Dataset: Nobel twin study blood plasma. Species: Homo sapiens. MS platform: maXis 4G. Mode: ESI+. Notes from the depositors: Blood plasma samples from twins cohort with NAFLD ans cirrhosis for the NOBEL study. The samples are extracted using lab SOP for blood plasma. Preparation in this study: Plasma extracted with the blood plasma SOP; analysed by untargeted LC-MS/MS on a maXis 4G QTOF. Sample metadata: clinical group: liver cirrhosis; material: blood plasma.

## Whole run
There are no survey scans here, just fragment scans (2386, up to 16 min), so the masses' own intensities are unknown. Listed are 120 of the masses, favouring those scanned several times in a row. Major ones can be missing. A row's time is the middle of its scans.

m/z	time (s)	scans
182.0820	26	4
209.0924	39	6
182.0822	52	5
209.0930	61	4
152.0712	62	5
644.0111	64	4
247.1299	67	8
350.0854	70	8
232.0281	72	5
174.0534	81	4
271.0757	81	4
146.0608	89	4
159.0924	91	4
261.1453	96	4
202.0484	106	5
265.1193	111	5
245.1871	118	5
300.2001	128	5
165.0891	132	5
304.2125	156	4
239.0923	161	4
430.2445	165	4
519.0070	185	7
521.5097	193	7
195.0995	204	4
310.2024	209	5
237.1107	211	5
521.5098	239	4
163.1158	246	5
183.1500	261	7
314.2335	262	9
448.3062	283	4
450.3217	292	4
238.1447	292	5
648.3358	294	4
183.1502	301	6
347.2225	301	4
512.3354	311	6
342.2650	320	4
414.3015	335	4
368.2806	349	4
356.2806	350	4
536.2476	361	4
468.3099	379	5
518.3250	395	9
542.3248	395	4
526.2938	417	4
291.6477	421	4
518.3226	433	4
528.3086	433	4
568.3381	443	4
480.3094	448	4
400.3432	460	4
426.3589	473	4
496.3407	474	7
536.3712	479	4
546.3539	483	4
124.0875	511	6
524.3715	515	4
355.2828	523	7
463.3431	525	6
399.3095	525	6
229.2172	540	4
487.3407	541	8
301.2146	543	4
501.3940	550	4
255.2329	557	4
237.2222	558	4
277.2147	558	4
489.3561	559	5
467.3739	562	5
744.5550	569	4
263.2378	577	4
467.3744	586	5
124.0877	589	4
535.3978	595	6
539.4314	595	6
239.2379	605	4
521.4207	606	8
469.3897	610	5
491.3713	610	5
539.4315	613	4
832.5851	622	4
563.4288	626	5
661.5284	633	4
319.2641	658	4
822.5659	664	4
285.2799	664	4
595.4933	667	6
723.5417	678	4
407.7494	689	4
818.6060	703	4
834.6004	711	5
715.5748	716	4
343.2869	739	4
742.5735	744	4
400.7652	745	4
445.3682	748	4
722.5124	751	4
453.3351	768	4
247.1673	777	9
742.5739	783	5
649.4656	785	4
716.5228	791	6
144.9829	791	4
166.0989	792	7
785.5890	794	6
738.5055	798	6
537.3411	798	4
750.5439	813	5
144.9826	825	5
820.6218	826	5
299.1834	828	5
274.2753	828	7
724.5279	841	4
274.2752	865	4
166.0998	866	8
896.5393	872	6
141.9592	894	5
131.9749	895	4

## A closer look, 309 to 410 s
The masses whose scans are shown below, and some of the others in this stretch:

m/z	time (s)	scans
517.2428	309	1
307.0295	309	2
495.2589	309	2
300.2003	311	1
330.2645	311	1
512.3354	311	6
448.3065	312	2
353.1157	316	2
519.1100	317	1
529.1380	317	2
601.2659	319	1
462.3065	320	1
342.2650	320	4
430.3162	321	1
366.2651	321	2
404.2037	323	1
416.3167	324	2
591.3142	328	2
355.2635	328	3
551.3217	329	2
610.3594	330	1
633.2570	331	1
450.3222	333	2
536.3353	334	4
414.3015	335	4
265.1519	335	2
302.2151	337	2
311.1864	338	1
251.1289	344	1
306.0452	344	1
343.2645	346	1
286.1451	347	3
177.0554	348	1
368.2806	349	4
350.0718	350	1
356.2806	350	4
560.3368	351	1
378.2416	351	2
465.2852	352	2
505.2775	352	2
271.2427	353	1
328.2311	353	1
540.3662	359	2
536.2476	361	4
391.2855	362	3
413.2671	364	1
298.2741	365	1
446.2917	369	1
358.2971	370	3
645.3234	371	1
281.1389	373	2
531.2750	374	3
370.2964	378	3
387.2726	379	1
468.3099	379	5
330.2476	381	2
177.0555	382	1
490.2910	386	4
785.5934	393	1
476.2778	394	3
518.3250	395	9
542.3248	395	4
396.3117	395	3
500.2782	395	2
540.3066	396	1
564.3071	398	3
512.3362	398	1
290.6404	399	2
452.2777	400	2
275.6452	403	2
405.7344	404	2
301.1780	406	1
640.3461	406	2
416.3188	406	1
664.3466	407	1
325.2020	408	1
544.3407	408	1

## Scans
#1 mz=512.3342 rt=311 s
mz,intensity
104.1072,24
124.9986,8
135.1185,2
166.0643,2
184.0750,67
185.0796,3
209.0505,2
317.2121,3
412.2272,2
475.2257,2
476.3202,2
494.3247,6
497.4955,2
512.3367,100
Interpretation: Ion C24H51NO8P+, likely [M+H]+ of C24H50NO8P; structure open. A better scan would help confirm this. Estimated probability 0.76.
Peak formulas, by exact mass:
- 512.3367 precursor
- 494.3247 C24H49NO7P+
- 184.0750 C5H15NO4P+
- 104.1072 C5H14NO+

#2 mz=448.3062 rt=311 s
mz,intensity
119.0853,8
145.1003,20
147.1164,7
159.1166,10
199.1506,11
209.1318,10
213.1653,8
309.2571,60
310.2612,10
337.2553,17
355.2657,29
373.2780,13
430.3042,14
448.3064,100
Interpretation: The ion is C26H42NO5+. A better scan would help confirm this. Estimated probability 0.90.
Peak formulas, by exact mass:
- 448.3064 precursor
- 355.2657 C24H35O2+
- 337.2553 C24H33O+
- 309.2571 C23H33+
- 213.1653 C16H21+
- 159.1166 C12H15+
- 147.1164 C11H15+
- 119.0853 C9H11+

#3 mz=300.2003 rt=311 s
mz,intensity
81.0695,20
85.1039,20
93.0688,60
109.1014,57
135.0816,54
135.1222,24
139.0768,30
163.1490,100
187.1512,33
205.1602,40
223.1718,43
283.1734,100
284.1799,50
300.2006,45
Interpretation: Ion formula probably C16H30NO2S+. Estimated probability 0.53.
Peak formulas, by exact mass:
- 300.2006 precursor
- 283.1734 C16H27O2S+
- 205.1602 C14H21O+
- 187.1512 C11H23S+
- 163.1490 C12H19+
- 139.0768 C8H11O2+
- 135.0816 C9H11O+
- 109.1014 C8H13+
- 81.0695 C6H9+

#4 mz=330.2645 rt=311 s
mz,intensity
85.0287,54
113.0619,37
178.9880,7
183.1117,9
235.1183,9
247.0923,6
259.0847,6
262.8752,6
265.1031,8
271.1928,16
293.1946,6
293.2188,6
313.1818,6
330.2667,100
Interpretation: The ion is C18H36NO4+.

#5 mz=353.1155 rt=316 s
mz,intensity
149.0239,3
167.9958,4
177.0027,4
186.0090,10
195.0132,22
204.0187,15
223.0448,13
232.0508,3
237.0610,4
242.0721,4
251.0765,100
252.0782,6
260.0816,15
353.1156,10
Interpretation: Reads as calcium adduct ion (CaC16H22N2O3Na+). Estimated probability 0.59.

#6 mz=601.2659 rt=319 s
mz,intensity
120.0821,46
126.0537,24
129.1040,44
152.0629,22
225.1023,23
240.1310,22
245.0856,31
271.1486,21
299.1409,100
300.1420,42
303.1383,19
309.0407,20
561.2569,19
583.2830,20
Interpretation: Ion formula probably C33H37N4O7+. A better scan would help confirm this. Estimated probability 0.77.
Peak formulas, by exact mass:
- 303.1383 C21H19O2+
- 299.1409 C17H19N2O3+
- 271.1486 C21H19+
- 245.0856 C17H11NO+•
- 225.1023 C14H13N2O+
- 152.0629 C12H8+•
- 126.0537 C4H6N4O+•
- 120.0821 C8H10N+

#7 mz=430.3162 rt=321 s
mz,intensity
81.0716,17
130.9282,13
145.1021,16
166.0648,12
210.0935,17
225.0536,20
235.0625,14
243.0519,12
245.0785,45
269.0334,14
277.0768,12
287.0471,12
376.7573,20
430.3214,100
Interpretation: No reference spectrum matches. No confident formula. Small ions: 145.1021 C11H13+.

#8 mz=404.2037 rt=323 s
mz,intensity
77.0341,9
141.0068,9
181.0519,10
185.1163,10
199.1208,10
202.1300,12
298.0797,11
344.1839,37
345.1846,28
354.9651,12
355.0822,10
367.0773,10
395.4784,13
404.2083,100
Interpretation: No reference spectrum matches. No confident formula. Losses from the precursor: C2H4O2 to 344.1839.

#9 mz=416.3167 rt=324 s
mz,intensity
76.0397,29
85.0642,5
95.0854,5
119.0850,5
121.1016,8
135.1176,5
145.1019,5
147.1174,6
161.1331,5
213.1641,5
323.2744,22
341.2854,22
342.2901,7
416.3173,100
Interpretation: The ion is C26H42NO3+. Estimated probability 1.00. Class: Steroids and steroid derivatives.
Peak formulas, by exact mass:
- 416.3173 precursor
- 341.2854 C24H37O+
- 323.2744 C24H35+
- 213.1641 C16H21+
- 161.1331 C12H17+
- 147.1174 C11H15+
- 145.1019 C11H13+
- 135.1176 C10H15+
- 121.1016 C9H13+
- 119.0850 C9H11+
- 95.0854 C7H11+
- 85.0642 C5H9O+
- 76.0397 C2H6NO2+

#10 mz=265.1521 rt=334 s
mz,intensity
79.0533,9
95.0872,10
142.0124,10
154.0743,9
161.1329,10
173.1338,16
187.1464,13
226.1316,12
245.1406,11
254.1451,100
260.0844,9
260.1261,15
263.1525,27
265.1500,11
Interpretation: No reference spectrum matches. No confident formula.

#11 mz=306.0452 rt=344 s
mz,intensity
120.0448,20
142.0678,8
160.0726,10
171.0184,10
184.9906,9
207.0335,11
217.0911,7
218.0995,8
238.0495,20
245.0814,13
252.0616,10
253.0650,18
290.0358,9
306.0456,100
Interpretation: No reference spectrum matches. No confident formula.

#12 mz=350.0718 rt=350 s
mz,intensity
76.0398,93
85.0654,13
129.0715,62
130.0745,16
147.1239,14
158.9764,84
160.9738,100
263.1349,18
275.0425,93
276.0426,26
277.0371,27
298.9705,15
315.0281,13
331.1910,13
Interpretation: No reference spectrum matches. No confident formula. Small ions: 147.1239 C5H15N4O+, 85.0654 C5H9O+, 76.0398 C2H6NO2+.

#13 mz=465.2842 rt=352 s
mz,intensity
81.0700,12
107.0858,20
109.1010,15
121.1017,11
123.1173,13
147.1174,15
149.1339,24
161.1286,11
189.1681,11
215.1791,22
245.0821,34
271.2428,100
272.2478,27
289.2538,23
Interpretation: The ion is C26H41O7+. Estimated probability 0.96.
Peak formulas, by exact mass:
- 289.2538 C20H33O+
- 271.2428 C20H31+
- 245.0821 C14H13O4+
- 215.1791 C16H23+
- 149.1339 C11H17+
- 147.1174 C11H15+
- 123.1173 C9H15+
- 121.1017 C9H13+
- 109.1010 C8H13+
- 107.0858 C8H11+
- 81.0700 C6H9+

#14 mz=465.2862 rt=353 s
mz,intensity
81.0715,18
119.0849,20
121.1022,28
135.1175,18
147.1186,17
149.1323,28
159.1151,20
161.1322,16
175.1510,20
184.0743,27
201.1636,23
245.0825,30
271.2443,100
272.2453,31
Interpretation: The ion is C26H41O7+. Estimated probability 0.93.
Peak formulas, by exact mass:
- 271.2443 C20H31+
- 245.0825 C14H13O4+
- 201.1636 C15H21+
- 161.1322 C12H17+
- 149.1323 C11H17+
- 135.1175 C10H15+
- 121.1022 C9H13+

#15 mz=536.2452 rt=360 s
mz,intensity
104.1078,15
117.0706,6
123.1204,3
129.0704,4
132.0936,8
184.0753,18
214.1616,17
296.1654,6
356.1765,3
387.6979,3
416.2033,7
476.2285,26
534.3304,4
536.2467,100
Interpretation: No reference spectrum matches. No confident formula. Small ions: 129.0704 C10H9+, 117.0706 C9H9+, 104.1078 C5H14NO+.

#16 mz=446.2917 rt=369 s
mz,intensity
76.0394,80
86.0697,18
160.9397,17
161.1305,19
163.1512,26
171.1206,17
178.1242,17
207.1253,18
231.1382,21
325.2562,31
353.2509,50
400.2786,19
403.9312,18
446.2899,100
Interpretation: Ion formula probably C26H40NO5+.

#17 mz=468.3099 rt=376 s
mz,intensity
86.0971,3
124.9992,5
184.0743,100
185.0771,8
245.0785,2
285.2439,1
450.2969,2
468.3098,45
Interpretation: The ion is C22H47NO7P+. Estimated probability 1.00.
Peak formulas, by exact mass:
- 468.3098 precursor
- 184.0743 C5H15NO4P+

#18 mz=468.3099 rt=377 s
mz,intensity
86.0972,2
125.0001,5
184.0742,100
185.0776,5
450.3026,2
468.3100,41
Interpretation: The ion is C22H47NO7P+. Estimated probability 1.00. Class: Glycerophospholipids.
Peak formulas, by exact mass:
- 468.3100 precursor
- 184.0742 C5H15NO4P+
- 125.0001 C2H6O4P+

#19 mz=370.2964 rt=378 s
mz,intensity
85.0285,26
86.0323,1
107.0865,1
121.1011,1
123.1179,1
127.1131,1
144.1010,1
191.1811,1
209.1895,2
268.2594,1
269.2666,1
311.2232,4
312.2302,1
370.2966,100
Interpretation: Level 3: CAR 14:1 | C21H39NO4 | [M+H]+.
Peak formulas, by exact mass:
- 370.2966 precursor
- 311.2232 C18H31O4+
- 85.0285 C4H5O2+

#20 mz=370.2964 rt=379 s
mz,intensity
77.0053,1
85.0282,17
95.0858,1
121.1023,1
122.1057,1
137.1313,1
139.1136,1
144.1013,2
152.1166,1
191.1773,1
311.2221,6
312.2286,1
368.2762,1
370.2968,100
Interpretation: [M+H]+ of CAR 14:1, C21H39NO4 (rule-based lipid annotation).
Peak formulas, by exact mass:
- 370.2968 precursor
- 311.2221 C18H31O4+
- 121.1023 C9H13+
- 95.0858 C7H11+
- 85.0282 C4H5O2+

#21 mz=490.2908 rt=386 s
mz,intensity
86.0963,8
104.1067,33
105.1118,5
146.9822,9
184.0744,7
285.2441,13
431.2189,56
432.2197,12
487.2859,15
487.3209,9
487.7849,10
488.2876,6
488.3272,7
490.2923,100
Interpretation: [M+Na]+ of LPC 14:0, C22H46NO7P. Estimated probability 0.96.
Peak formulas, by exact mass:
- 490.2923 precursor
- 431.2189 C19H37NaO7P+
- 285.2441 C17H33O3+
- 146.9822 C2H5NaO4P+
- 104.1067 C5H14NO+
- 86.0963 C5H12N+

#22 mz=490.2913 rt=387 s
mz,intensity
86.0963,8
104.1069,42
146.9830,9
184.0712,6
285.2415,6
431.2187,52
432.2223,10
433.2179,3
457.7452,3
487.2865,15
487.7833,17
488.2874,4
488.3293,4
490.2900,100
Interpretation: [M+Na]+ of LPC 14:0, C22H46NO7P. Estimated probability 0.97.
Peak formulas, by exact mass:
- 490.2900 precursor
- 431.2187 C19H37NaO7P+
- 146.9830 C2H5NaO4P+
- 104.1069 C5H14NO+
- 86.0963 C5H12N+

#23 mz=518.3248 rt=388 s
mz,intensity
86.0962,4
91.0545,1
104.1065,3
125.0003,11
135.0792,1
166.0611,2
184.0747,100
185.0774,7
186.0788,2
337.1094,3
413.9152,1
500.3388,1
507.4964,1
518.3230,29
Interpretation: Level 3: LPC 18:3 | C26H48NO7P | [M+H]+. The chain is known only by its carbons and double bonds.
Peak formulas, by exact mass:
- 518.3230 precursor
- 184.0747 C5H15NO4P+
- 125.0003 C2H6O4P+

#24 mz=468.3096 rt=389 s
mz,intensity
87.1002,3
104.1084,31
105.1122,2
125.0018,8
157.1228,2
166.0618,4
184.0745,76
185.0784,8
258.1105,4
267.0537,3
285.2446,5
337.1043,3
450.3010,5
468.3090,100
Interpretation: Level 3: LPC 14:0 | C22H46NO7P | [M+H]+.
Peak formulas, by exact mass:
- 468.3090 precursor
- 450.3010 C22H45NO6P+
- 285.2446 C17H33O3+
- 258.1105 C8H21NO6P+
- 184.0745 C5H15NO4P+

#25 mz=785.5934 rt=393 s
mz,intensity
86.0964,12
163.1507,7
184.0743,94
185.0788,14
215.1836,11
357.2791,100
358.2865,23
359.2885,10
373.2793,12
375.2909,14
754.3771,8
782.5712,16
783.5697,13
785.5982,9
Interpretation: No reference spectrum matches. No confident formula. Small ions: 86.0964 C5H12N+.

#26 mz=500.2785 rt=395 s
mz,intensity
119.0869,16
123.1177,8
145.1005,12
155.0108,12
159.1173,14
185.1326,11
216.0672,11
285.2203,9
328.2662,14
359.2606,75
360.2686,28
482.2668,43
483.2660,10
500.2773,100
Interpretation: The ion is C25H43NO7P+. Estimated probability 0.99. Class: Glycerophospholipids.
Peak formulas, by exact mass:
- 500.2773 precursor
- 482.2668 C25H41NO6P+
- 360.2686 C19H39NO3P+
- 359.2606 C23H35O3+
- 328.2662 C22H34NO+
- 216.0672 C12H10NO3+
- 185.1326 C14H17+
- 159.1173 C12H15+
- 155.0108 C3H8O5P+
- 123.1177 C9H15+
- 119.0869 C9H11+

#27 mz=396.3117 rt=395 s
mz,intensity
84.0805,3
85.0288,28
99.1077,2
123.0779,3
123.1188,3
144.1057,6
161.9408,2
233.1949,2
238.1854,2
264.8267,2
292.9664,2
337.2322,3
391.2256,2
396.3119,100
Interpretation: The ion is C23H42NO4+. Estimated probability 0.93. Class: Fatty Acyls.
Peak formulas, by exact mass:
- 396.3119 precursor
- 85.0288 C4H5O2+
- 84.0805 C5H10N+

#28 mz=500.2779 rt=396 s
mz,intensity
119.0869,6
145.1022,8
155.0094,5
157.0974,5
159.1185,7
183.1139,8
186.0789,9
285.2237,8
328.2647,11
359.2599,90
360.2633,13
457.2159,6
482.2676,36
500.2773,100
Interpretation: lysophosphatidylethanolamine; LPE 20:5; C25H42NO7P; [M+H]+.
Peak formulas, by exact mass:
- 500.2773 precursor
- 482.2676 C25H41NO6P+
- 359.2599 C23H35O3+
- 328.2647 C22H34NO+
- 285.2237 C20H29O+
- 145.1022 C11H13+

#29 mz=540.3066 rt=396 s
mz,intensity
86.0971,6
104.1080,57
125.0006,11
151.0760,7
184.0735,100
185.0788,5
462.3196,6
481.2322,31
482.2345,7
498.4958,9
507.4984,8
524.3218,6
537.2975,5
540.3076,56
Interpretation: Comes out with scan 23, and the two masses fit one molecule, C26H48NO7P, as [M+H]+ there and [M+Na]+ here. So this ion is probably C26H48NNaO7P+.
Peak formulas, by exact mass:
- 540.3076 precursor
- 481.2322 C23H39NaO7P+
- 151.0760 C9H11O2+
- 104.1080 C5H14NO+
- 86.0971 C5H12N+

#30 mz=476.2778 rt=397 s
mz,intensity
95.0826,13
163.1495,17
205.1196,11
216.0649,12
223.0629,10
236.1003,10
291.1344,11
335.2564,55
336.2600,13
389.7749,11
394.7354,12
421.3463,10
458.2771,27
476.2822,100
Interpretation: Lipid: LPE 18:3 (C23H42NO7P, [M+H]+).
Peak formulas, by exact mass:
- 476.2822 precursor
- 216.0649 C5H15NO6P+
- 163.1495 C12H19+

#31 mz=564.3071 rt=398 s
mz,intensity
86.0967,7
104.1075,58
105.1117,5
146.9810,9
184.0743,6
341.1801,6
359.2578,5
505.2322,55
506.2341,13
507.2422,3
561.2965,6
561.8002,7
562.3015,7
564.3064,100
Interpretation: [M+Na]+ of LPC 20:5, C28H48NO7P. Estimated probability 0.91.
Peak formulas, by exact mass:
- 564.3064 precursor
- 505.2322 C25H39NaO7P+
- 104.1075 C5H14NO+
- 86.0967 C5H12N+

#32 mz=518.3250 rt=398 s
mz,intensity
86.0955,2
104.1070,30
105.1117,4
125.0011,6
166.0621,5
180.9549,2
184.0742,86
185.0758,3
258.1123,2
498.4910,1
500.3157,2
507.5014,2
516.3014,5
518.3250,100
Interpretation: lysophosphatidylcholine; LPC 18:3; C26H48NO7P; [M+H]+.
Peak formulas, by exact mass:
- 518.3250 precursor
- 184.0742 C5H15NO4P+
- 125.0011 C2H6O4P+
- 104.1070 C5H14NO+

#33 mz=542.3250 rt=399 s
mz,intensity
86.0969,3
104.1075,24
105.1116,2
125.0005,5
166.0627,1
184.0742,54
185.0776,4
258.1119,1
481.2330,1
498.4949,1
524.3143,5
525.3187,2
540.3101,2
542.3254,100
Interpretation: Appears at about the same time as scan 31, and together they fit one molecule, C28H48NO7P, as [M+Na]+ there and [M+H]+ here. lysophosphatidylcholine; LPC 20:5; C28H48NO7P; [M+H]+.
Peak formulas, by exact mass:
- 542.3254 precursor
- 524.3143 C28H47NO6P+
- 184.0742 C5H15NO4P+
- 125.0005 C2H6O4P+
- 104.1075 C5H14NO+
- 86.0969 C5H12N+

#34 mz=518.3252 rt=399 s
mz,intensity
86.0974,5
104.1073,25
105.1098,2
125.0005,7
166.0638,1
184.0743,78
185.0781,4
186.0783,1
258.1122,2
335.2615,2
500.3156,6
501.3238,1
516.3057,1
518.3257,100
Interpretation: [M+H]+ of LPC 18:3, C26H48NO7P (rule-based lipid annotation).
Peak formulas, by exact mass:
- 518.3257 precursor
- 500.3156 C26H47NO6P+
- 184.0743 C5H15NO4P+
- 125.0005 C2H6O4P+
- 104.1073 C5H14NO+
- 86.0974 C5H12N+

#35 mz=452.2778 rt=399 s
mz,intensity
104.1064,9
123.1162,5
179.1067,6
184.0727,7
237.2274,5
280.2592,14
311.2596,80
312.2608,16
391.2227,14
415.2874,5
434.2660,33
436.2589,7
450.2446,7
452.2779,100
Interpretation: The ion is C21H43NO7P+. Estimated probability 0.92. Class: Glycerophospholipids.
Peak formulas, by exact mass:
- 452.2779 precursor
- 434.2660 C21H41NO6P+
- 311.2596 C19H35O3+
- 179.1067 C11H15O2+
- 104.1064 C5H14NO+

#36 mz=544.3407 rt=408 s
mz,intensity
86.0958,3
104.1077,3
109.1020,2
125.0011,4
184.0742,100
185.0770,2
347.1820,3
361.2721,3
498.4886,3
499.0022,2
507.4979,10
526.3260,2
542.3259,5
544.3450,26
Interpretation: [M+H]+ of LPC 20:4, C28H50NO7P (rule-based lipid annotation).
Peak formulas, by exact mass:
- 544.3450 precursor
- 184.0742 C5H15NO4P+

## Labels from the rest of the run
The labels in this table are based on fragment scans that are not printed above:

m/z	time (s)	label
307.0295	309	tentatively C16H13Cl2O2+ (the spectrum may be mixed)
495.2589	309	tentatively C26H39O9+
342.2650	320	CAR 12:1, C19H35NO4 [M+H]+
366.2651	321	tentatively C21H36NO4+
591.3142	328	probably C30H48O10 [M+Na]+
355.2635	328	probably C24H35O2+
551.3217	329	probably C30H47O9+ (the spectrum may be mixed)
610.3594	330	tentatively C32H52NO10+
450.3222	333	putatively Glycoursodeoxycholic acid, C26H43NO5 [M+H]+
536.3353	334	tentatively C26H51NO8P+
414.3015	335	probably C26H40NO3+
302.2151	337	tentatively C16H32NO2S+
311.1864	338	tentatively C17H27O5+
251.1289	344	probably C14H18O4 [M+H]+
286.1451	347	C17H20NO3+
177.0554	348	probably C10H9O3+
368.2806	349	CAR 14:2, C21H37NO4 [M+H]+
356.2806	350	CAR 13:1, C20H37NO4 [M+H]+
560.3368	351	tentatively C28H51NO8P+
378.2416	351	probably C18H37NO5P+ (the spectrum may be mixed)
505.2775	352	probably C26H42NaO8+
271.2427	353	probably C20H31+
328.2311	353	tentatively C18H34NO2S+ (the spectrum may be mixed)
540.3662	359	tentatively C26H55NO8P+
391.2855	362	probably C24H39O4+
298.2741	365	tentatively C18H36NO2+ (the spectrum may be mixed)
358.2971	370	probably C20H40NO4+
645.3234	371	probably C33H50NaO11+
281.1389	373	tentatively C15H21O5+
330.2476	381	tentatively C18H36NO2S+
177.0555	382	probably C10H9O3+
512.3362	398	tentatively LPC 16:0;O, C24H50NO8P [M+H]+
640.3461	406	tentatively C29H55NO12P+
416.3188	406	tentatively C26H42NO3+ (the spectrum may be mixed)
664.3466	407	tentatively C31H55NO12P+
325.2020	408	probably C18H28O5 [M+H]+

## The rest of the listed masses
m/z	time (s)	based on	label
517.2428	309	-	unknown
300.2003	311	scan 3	tentatively C16H30NO2S+
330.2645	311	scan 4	probably C18H36NO4+
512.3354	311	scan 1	probably C24H50NO8P [M+H]+
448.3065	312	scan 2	probably C26H42NO5+
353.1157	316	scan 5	probably a calcium adduct ion
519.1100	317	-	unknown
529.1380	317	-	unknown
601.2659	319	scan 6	tentatively C33H37N4O7+
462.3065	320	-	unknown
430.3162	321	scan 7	unknown
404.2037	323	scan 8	unknown
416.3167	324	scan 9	C26H42NO3+
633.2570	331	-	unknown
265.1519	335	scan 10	unknown
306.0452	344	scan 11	unknown
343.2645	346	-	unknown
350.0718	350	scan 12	unknown
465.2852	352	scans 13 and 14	C26H41O7+
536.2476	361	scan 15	unknown
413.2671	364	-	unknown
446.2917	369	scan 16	tentatively C26H40NO5+
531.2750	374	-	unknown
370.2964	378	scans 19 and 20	CAR 14:1, C21H39NO4 [M+H]+
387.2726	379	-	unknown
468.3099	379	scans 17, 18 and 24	LPC 14:0, C22H46NO7P [M+H]+
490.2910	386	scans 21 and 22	LPC 14:0, C22H46NO7P [M+Na]+
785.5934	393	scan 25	unknown
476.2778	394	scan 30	LPE 18:3, C23H42NO7P [M+H]+
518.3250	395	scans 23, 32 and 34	LPC 18:3, C26H48NO7P [M+H]+
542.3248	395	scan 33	LPC 20:5, C28H48NO7P [M+H]+
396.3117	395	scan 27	C23H42NO4+
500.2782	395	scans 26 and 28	LPE 20:5, C25H42NO7P [M+H]+
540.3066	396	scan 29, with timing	probably [M+Na]+ of the molecule that gives 518.3250 (LPC 18:3)
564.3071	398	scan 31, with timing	probably [M+Na]+ of the molecule that gives 542.3248 (LPC 20:5)
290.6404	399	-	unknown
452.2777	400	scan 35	C21H43NO7P+
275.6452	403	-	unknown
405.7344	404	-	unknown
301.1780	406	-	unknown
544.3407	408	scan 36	LPC 20:4, C28H50NO7P [M+H]+

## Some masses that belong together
- At 395 s, 2 masses probably come from one molecule, LPC 18:3 (C26H48NO7P): 518.3250 [M+H]+ and 540.3066 [M+Na]+.
- At 395 s, 2 masses probably come from one molecule, LPC 20:5 (C28H48NO7P): 542.3248 [M+H]+ and 564.3071 [M+Na]+.